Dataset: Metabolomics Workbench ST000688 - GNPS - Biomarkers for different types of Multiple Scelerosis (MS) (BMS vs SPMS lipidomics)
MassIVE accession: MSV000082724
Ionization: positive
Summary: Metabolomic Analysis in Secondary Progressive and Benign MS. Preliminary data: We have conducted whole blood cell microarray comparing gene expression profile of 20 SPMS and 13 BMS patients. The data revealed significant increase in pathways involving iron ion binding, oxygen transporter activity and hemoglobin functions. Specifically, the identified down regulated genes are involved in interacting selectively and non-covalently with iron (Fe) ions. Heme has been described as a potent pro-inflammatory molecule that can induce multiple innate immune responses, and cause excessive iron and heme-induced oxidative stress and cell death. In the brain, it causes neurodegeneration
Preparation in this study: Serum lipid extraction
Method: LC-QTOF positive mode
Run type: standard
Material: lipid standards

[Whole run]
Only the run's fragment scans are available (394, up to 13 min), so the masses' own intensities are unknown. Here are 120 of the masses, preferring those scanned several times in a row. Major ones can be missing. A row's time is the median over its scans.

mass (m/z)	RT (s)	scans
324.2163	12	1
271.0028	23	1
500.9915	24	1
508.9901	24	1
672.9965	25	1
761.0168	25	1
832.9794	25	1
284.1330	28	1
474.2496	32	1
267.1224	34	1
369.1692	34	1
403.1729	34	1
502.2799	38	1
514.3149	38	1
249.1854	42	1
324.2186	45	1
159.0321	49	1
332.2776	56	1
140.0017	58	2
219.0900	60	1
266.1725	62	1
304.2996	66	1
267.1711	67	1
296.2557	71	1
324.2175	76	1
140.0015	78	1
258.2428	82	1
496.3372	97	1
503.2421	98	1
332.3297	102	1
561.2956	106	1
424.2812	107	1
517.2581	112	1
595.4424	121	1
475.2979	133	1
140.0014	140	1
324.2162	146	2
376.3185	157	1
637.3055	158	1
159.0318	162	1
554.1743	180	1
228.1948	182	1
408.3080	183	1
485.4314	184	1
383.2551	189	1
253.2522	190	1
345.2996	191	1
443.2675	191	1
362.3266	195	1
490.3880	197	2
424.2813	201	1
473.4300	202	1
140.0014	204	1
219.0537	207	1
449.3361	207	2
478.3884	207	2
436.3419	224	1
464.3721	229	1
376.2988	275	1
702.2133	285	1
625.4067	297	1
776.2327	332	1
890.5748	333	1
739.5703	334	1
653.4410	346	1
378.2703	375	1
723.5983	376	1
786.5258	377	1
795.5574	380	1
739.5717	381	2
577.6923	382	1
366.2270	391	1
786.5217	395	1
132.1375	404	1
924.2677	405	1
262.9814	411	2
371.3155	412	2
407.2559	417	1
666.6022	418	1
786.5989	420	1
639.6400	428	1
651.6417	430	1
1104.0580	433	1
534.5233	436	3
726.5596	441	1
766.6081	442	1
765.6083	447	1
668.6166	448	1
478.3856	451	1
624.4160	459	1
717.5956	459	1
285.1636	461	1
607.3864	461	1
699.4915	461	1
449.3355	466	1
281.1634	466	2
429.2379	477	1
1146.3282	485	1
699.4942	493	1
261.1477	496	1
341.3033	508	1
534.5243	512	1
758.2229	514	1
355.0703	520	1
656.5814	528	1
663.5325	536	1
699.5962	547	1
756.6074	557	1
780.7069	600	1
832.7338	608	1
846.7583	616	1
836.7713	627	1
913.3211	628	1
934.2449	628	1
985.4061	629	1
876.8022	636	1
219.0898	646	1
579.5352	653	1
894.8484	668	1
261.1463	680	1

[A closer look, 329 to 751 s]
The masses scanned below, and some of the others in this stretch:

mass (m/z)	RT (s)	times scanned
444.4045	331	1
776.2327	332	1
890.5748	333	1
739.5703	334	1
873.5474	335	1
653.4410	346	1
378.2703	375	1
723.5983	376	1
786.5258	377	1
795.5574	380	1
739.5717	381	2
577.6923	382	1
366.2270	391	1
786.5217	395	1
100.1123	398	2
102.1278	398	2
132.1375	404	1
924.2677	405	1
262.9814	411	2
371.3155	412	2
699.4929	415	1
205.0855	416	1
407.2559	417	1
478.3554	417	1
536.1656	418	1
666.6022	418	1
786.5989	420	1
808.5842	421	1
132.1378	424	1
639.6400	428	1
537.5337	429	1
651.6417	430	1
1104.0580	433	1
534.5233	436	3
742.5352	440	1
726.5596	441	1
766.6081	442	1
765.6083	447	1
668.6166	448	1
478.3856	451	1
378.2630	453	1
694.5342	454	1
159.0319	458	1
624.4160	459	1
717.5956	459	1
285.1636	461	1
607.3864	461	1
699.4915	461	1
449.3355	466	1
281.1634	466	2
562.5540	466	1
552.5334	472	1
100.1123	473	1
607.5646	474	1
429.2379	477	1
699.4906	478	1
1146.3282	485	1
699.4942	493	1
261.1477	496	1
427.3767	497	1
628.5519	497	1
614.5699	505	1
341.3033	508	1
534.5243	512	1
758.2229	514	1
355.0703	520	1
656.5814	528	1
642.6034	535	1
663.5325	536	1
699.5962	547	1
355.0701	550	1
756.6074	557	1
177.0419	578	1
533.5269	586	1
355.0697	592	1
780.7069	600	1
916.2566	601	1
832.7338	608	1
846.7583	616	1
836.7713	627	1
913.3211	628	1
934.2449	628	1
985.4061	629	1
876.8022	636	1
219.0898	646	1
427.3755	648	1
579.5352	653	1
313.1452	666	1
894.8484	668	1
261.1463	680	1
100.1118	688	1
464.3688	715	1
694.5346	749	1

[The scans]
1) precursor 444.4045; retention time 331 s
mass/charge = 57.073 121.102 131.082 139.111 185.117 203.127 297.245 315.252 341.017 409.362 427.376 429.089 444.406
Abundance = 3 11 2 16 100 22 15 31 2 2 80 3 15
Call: Composition C26H54NO4+; not identified further. Class: Fatty Acyls.
Fragment ions: 121.102 C9H13+ | 139.111 C9H15O+ | 185.117 C10H17O3+ | 203.127 C10H19O4+ | 315.252 C18H35O4+ | 427.376 C26H51O4+ (loss of NH3) | 444.406 C26H54NO4+ precursor

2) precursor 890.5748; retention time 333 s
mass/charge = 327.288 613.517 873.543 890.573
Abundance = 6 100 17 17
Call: Likely formula C46H81O13P ([M+NH4]+, ion C46H85NO13P+).
Fragment ions: 327.288 C20H39O3+ | 613.517 C40H69O4+ | 873.543 C46H82O13P+ (loss of NH3) | 890.573 C46H85NO13P+ precursor

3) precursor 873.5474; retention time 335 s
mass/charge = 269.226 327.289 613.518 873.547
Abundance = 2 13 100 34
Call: Comes out with scan 2, and together they fit one molecule, C46H81O13P, as [M+NH4]+ there and [M+H]+ here. Lipid PI 37:4 (C46H81O13P, [M+H]+); chains and positions are not fixed.
Fragment ions: 327.289 C20H39O3+ | 613.518 C40H69O4+ | 873.547 C46H82O13P+ precursor

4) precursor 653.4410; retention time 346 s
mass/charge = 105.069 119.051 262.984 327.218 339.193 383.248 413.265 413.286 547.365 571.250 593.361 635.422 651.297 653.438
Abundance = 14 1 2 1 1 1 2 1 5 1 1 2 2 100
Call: Ion formula probably C40H61O7+. Another ion of the same compound would help confirm this.
Fragment ions: 105.069 C8H9+ | 413.265 C26H37O4+ | 413.286 C23H41O6+ | 547.365 C32H51O7+ | 653.438 C40H61O7+ precursor

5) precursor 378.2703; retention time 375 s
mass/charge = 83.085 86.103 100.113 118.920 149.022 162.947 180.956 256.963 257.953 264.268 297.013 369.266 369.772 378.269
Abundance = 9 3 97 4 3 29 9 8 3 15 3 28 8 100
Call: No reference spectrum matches. No formula scored well. Fragments with one fitting formula: 100.113 C6H14N+, 83.085 C6H11+.

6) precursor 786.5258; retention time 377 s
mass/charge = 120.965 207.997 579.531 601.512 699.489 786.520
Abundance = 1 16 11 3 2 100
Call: Likely formula C40H78NO10P ([M+Na]+, ion C40H78NNaO10P+).
Fragment ions: 207.997 C3H8NNaO6P+ | 786.520 C40H78NNaO10P+ precursor

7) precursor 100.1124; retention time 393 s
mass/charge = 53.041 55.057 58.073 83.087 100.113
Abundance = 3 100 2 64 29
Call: Composition C6H14N+; not identified further. Some main peaks are unassigned, so the spectrum may be mixed.

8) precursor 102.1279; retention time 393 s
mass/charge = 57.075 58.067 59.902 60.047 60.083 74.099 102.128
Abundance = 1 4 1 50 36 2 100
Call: Ion formula probably C6H16N+.

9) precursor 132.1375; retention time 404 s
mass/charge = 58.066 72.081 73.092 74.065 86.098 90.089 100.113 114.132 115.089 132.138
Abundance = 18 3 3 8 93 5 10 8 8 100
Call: Composition C7H18NO+; not identified further. A better scan would help confirm this.

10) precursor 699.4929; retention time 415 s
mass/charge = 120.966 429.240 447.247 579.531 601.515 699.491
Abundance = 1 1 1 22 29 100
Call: Likely formula C37H73O8P ([M+Na]+, ion C37H73NaO8P+).
Fragment ions: 579.531 C35H72NaO4+ | 601.515 C37H70NaO4+ (loss of H3PO4) | 699.491 C37H73NaO8P+ precursor

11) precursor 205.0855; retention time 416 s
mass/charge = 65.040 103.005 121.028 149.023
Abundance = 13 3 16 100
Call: Likely formula C12H12O3 ([M+H]+, ion C12H13O3+).
Fragment ions: 121.028 C7H5O2+ (loss of C5H8O) | 149.023 C8H5O3+ (loss of C4H8)

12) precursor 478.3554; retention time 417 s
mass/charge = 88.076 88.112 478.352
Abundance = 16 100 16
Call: Ion formula probably C28H48NO5+.
Fragment ions: 88.076 C4H10NO+ | 88.112 C5H14N+ | 478.352 C28H48NO5+ precursor

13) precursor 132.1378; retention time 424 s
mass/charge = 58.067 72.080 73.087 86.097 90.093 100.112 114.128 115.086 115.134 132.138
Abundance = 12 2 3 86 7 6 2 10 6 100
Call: Likely formula C7H17NO ([M+H]+, ion C7H18NO+).
Fragment ions: 86.097 C5H12N+ (loss of C2H6O) | 100.112 C6H14N+ (loss of CH4O) | 132.138 C7H18NO+ precursor
Possible structures for C7H17NO [M+H]+ (probability): N-methyl-N-propylpropan-1-amine oxide, CCC[N+](C)([O-])CCC (in silico) 13% | something else 87%

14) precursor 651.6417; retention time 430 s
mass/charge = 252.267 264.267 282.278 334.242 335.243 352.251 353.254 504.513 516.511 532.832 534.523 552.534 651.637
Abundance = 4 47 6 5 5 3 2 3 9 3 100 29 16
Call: Lipid Cer 41:2;O2 (C41H79NO3, [M+NH4]+); chains and positions are not fixed.
Fragment ions: 264.267 C18H34N+ | 282.278 C18H36NO+ | 534.523 C35H68NO2+ | 552.534 C35H70NO3+ (loss of C6H13N) | 651.637 C41H83N2O3+ precursor

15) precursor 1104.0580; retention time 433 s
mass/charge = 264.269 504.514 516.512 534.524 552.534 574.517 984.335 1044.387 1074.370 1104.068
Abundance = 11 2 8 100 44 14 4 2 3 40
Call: Ion formula probably C70H139N2O6+. Some main peaks are unassigned, so the spectrum may be mixed.

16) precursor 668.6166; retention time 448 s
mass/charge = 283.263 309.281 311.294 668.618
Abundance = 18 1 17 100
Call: Composition C41H82NO5+; not identified further.
Fragment ions: 283.263 C18H35O2+ | 311.294 C20H39O2+ | 668.618 C41H82NO5+ precursor

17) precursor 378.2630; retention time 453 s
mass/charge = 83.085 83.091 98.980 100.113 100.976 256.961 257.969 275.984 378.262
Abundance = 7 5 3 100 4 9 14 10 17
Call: Likely formula C22H35NO4 ([M+H]+, ion C22H36NO4+).
Fragment ions: 83.085 C6H11+ | 100.113 C6H14N+ | 378.262 C22H36NO4+ precursor

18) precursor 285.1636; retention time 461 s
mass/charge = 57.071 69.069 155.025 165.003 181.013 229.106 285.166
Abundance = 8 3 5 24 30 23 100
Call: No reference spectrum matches. No formula scored well. Fragments with one fitting formula: 69.069 C5H9+, 57.071 C4H9+.

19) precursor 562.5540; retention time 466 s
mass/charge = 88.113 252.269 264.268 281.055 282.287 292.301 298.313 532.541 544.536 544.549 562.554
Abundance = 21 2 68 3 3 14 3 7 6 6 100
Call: ceramide; Cer 18:1;O2/19:0; C37H73NO3; [M+H-H2O]+.
Fragment ions: 88.113 C5H14N+ | 264.268 C18H34N+ | 292.301 C20H38N+ | 532.541 C36H70NO+ (loss of CH2O) | 562.554 C37H72NO2+ precursor

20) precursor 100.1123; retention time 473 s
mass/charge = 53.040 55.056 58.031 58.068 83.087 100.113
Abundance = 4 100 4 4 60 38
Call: Ion formula probably C6H14N+. A better scan would help confirm this. Some main peaks are unassigned, so the spectrum may be mixed.

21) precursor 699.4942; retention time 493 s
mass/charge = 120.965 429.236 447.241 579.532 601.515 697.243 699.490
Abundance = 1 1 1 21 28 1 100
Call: Likely formula C37H73O8P ([M+Na]+, ion C37H73NaO8P+).
Fragment ions: 579.532 C35H72NaO4+ | 601.515 C37H70NaO4+ (loss of H3PO4) | 699.490 C37H73NaO8P+ precursor

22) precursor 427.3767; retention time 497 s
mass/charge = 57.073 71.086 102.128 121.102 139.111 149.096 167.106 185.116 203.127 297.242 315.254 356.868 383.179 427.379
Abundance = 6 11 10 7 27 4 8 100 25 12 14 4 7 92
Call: Likely formula C26H50O4 ([M+H]+, ion C26H51O4+).
Fragment ions: 71.086 C5H11+ | 121.102 C9H13+ | 139.111 C9H15O+ | 149.096 C10H13O+ | 167.106 C10H15O2+ | 185.116 C10H17O3+ | 203.127 C10H19O4+ | 297.242 C18H33O3+ | 315.254 C18H35O4+ | 427.379 C26H51O4+ precursor

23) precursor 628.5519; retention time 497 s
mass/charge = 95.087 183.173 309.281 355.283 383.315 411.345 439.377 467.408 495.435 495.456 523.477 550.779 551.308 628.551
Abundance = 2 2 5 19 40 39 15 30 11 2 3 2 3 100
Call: triacylglycerol; TG 34:0; C37H70O6; [M+NH4]+.
Fragment ions: 183.173 C12H23O+ | 355.283 C21H39O4+ | 383.315 C23H43O4+ | 411.345 C25H47O4+ | 439.377 C27H51O4+ | 467.408 C29H55O4+ | 628.551 C37H74NO6+ precursor

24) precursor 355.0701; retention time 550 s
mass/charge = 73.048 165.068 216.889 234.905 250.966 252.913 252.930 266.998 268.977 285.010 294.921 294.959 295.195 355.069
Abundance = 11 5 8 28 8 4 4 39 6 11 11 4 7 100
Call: Reads as siloxane background ion.

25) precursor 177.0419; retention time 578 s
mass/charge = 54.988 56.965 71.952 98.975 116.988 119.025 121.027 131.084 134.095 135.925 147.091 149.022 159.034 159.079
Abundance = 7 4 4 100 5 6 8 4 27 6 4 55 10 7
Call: Probably not a sample metabolite as such: calcium adduct ion, CaC3H11N3O3+.

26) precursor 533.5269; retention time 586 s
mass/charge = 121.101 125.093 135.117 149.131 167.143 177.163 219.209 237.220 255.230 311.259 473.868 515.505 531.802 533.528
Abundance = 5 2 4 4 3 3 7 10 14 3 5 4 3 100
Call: Ion formula probably C36H69O2+.
Fragment ions: 121.101 C9H13+ | 135.117 C10H15+ | 149.131 C11H17+ | 167.143 C11H19O+ | 177.163 C13H21+ | 219.209 C16H27+ | 237.220 C16H29O+ | 255.230 C16H31O2+ | 533.528 C36H69O2+ precursor

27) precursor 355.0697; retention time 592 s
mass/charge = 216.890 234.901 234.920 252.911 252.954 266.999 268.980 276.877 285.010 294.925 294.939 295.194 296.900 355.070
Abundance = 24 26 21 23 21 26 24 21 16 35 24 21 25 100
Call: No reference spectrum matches. No formula scored well.

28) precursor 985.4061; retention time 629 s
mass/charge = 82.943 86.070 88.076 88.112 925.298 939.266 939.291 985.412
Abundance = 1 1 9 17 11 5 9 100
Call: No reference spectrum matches. No formula scored well. Fragments with one fitting formula: 88.112 C5H14N+, 88.076 C4H10NO+.

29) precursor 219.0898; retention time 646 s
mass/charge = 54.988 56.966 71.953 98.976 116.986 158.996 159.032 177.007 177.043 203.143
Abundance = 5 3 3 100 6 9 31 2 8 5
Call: Reads as metal adduct ion.

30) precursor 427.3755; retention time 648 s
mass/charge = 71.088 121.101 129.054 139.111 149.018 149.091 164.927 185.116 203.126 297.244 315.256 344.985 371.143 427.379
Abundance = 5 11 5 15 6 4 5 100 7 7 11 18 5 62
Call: Likely formula C26H50O4 ([M+H]+, ion C26H51O4+).
Fragment ions: 121.101 C9H13+ | 129.054 C6H9O3+ | 139.111 C9H15O+ | 185.116 C10H17O3+ | 203.126 C10H19O4+ | 297.244 C18H33O3+ | 427.379 C26H51O4+ precursor

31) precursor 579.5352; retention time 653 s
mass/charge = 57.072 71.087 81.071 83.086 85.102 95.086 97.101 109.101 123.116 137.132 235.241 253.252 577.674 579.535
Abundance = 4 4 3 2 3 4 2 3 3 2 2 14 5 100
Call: Ion formula probably C37H71O4+.
Fragment ions: 81.071 C6H9+ | 83.086 C6H11+ | 85.102 C6H13+ | 95.086 C7H11+ | 97.101 C7H13+ | 109.101 C8H13+ | 123.116 C9H15+ | 137.132 C10H17+ | 235.241 C17H31+ | 253.252 C17H33O+ | 579.535 C37H71O4+ precursor

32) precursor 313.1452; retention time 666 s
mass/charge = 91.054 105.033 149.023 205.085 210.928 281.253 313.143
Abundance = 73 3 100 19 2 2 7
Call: [M+H]+ of C19H20O4; probably Benzyl butyl phthalate, CCCCOC(=O)c1ccccc1C(=O)OCc1ccccc1 or a near isomer.
Fragment ions: 91.054 C7H7+ | 149.023 C8H5O3+ | 205.085 C12H13O3+ | 313.143 C19H21O4+ precursor
Possible structures for C19H20O4 [M+H]+ (probability): Benzyl butyl phthalate, CCCCOC(=O)c1ccccc1C(=O)OCc1ccccc1 45% | something else 55%

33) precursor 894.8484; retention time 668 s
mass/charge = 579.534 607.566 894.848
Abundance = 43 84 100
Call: Likely formula C56H108O6 ([M+NH4]+, ion C56H112NO6+).
Fragment ions: 579.534 C37H71O4+ | 607.566 C39H75O4+ | 894.848 C56H112NO6+ precursor

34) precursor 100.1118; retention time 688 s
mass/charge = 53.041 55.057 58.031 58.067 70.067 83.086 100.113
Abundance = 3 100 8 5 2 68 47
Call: Ion formula probably C6H14N+. This spectrum alone may not be enough to confirm it.

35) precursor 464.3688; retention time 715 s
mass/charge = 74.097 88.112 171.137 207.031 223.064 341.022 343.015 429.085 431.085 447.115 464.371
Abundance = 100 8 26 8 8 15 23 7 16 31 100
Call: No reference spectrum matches. No formula scored well. Fragments with one fitting formula: 88.112 C5H14N+, 74.097 C4H12N+.

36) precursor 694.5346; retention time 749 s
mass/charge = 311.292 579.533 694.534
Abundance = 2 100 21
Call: Ion formula probably C37H77NO8P+.

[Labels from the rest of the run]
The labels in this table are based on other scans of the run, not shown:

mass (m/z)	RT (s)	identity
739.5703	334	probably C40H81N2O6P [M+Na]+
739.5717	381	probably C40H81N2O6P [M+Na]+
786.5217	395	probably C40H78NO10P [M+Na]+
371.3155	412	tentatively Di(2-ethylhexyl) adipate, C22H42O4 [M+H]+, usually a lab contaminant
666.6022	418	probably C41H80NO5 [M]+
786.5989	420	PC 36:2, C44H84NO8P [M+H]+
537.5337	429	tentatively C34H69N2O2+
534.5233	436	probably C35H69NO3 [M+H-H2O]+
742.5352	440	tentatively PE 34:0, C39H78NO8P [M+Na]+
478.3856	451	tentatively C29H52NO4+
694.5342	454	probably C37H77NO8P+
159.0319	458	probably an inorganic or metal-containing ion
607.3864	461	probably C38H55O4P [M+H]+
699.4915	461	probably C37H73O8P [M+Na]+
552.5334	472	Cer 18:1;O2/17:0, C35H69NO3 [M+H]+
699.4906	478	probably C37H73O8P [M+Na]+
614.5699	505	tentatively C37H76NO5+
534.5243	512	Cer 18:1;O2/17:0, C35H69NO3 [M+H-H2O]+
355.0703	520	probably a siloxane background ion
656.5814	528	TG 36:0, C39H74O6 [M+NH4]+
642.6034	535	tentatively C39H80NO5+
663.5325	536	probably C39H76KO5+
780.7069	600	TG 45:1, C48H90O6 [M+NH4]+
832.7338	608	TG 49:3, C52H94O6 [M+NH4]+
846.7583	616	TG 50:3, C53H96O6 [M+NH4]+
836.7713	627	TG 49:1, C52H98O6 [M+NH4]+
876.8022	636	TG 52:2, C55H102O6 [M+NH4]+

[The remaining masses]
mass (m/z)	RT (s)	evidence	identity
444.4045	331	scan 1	C26H54NO4+
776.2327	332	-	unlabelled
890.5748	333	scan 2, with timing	probably [M+NH4]+ of the molecule that gives 873.5474 (PI 37:4)
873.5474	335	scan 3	PI 37:4, C46H81O13P [M+H]+
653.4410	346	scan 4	tentatively C40H61O7+
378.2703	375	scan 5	unlabelled
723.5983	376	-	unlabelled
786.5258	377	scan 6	probably C40H78NO10P [M+Na]+
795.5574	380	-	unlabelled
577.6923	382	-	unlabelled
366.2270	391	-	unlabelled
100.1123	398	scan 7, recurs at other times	probably C6H14N+ (the spectrum may be mixed) (perhaps background, or a peak's tail)
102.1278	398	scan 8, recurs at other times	tentatively C6H16N+ (perhaps background, or a peak's tail)
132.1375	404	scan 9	probably C7H18NO+
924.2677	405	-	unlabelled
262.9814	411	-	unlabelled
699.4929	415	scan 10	probably C37H73O8P [M+Na]+
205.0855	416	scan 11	probably C12H12O3 [M+H]+
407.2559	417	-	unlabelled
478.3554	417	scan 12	tentatively C28H48NO5+
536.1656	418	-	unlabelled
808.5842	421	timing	probably [M+Na]+ of the molecule that gives 786.5989 (PC 36:2)
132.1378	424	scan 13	probably C7H17NO [M+H]+
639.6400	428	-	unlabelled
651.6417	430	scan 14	Cer 41:2;O2, C41H79NO3 [M+NH4]+
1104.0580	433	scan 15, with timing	probably [2M+H]+ of the molecule that gives 534.5233 (C35H69NO3)
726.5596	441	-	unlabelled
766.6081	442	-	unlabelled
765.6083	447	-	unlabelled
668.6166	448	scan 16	C41H82NO5+
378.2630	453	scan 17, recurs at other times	probably C22H35NO4 [M+H]+ (perhaps background, or a peak's tail)
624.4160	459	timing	probably [M+NH4]+ of the molecule that gives 607.3864 (C38H55O4P)
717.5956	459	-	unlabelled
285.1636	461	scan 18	unlabelled
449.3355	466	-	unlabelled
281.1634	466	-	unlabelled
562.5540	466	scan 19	Cer 18:1;O2/19:0, C37H73NO3 [M+H-H2O]+
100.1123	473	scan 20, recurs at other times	tentatively C6H14N+ (the spectrum may be mixed) (perhaps background, or a peak's tail)
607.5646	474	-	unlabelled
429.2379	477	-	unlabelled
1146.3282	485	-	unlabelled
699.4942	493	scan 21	probably C37H73O8P [M+Na]+
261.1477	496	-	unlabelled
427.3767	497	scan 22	probably C26H50O4 [M+H]+
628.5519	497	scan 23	TG 34:0, C37H70O6 [M+NH4]+
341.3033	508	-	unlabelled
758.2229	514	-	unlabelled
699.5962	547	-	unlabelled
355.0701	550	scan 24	probably a siloxane background ion
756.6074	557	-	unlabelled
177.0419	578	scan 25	probably a calcium adduct ion
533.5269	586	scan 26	tentatively C36H69O2+
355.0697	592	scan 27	unlabelled
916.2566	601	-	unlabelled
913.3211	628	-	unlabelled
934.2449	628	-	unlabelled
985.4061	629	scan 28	unlabelled
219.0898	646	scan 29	probably a metal adduct ion
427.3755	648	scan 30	probably C26H50O4 [M+H]+
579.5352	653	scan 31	tentatively C37H71O4+
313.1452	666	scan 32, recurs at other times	likely Benzyl butyl phthalate or an isomer, C19H20O4 [M+H]+, usually a lab contaminant (perhaps background, or a peak's tail)
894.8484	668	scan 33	probably C56H108O6 [M+NH4]+
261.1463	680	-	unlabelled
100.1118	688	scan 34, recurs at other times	tentatively C6H14N+ (perhaps background, or a peak's tail)
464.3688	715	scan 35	unlabelled
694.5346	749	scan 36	tentatively C37H77NO8P+

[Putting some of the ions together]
- At 335 s, 2 masses probably come from one molecule, PI 37:4 (C46H81O13P): 873.5474 [M+H]+ and 890.5748 [M+NH4]+.
- At 420 s, 2 masses probably come from one molecule, PC 36:2 (C44H84NO8P): 786.5989 [M+H]+ and 808.5842 [M+Na]+.
- At 436 s, 2 masses probably come from one molecule, C35H69NO3: 534.5233 [M+H-H2O]+ and 1104.0580 [2M+H]+.
- At 461 s, 2 masses probably come from one molecule, C38H55O4P: 607.3864 [M+H]+ and 624.4160 [M+NH4]+.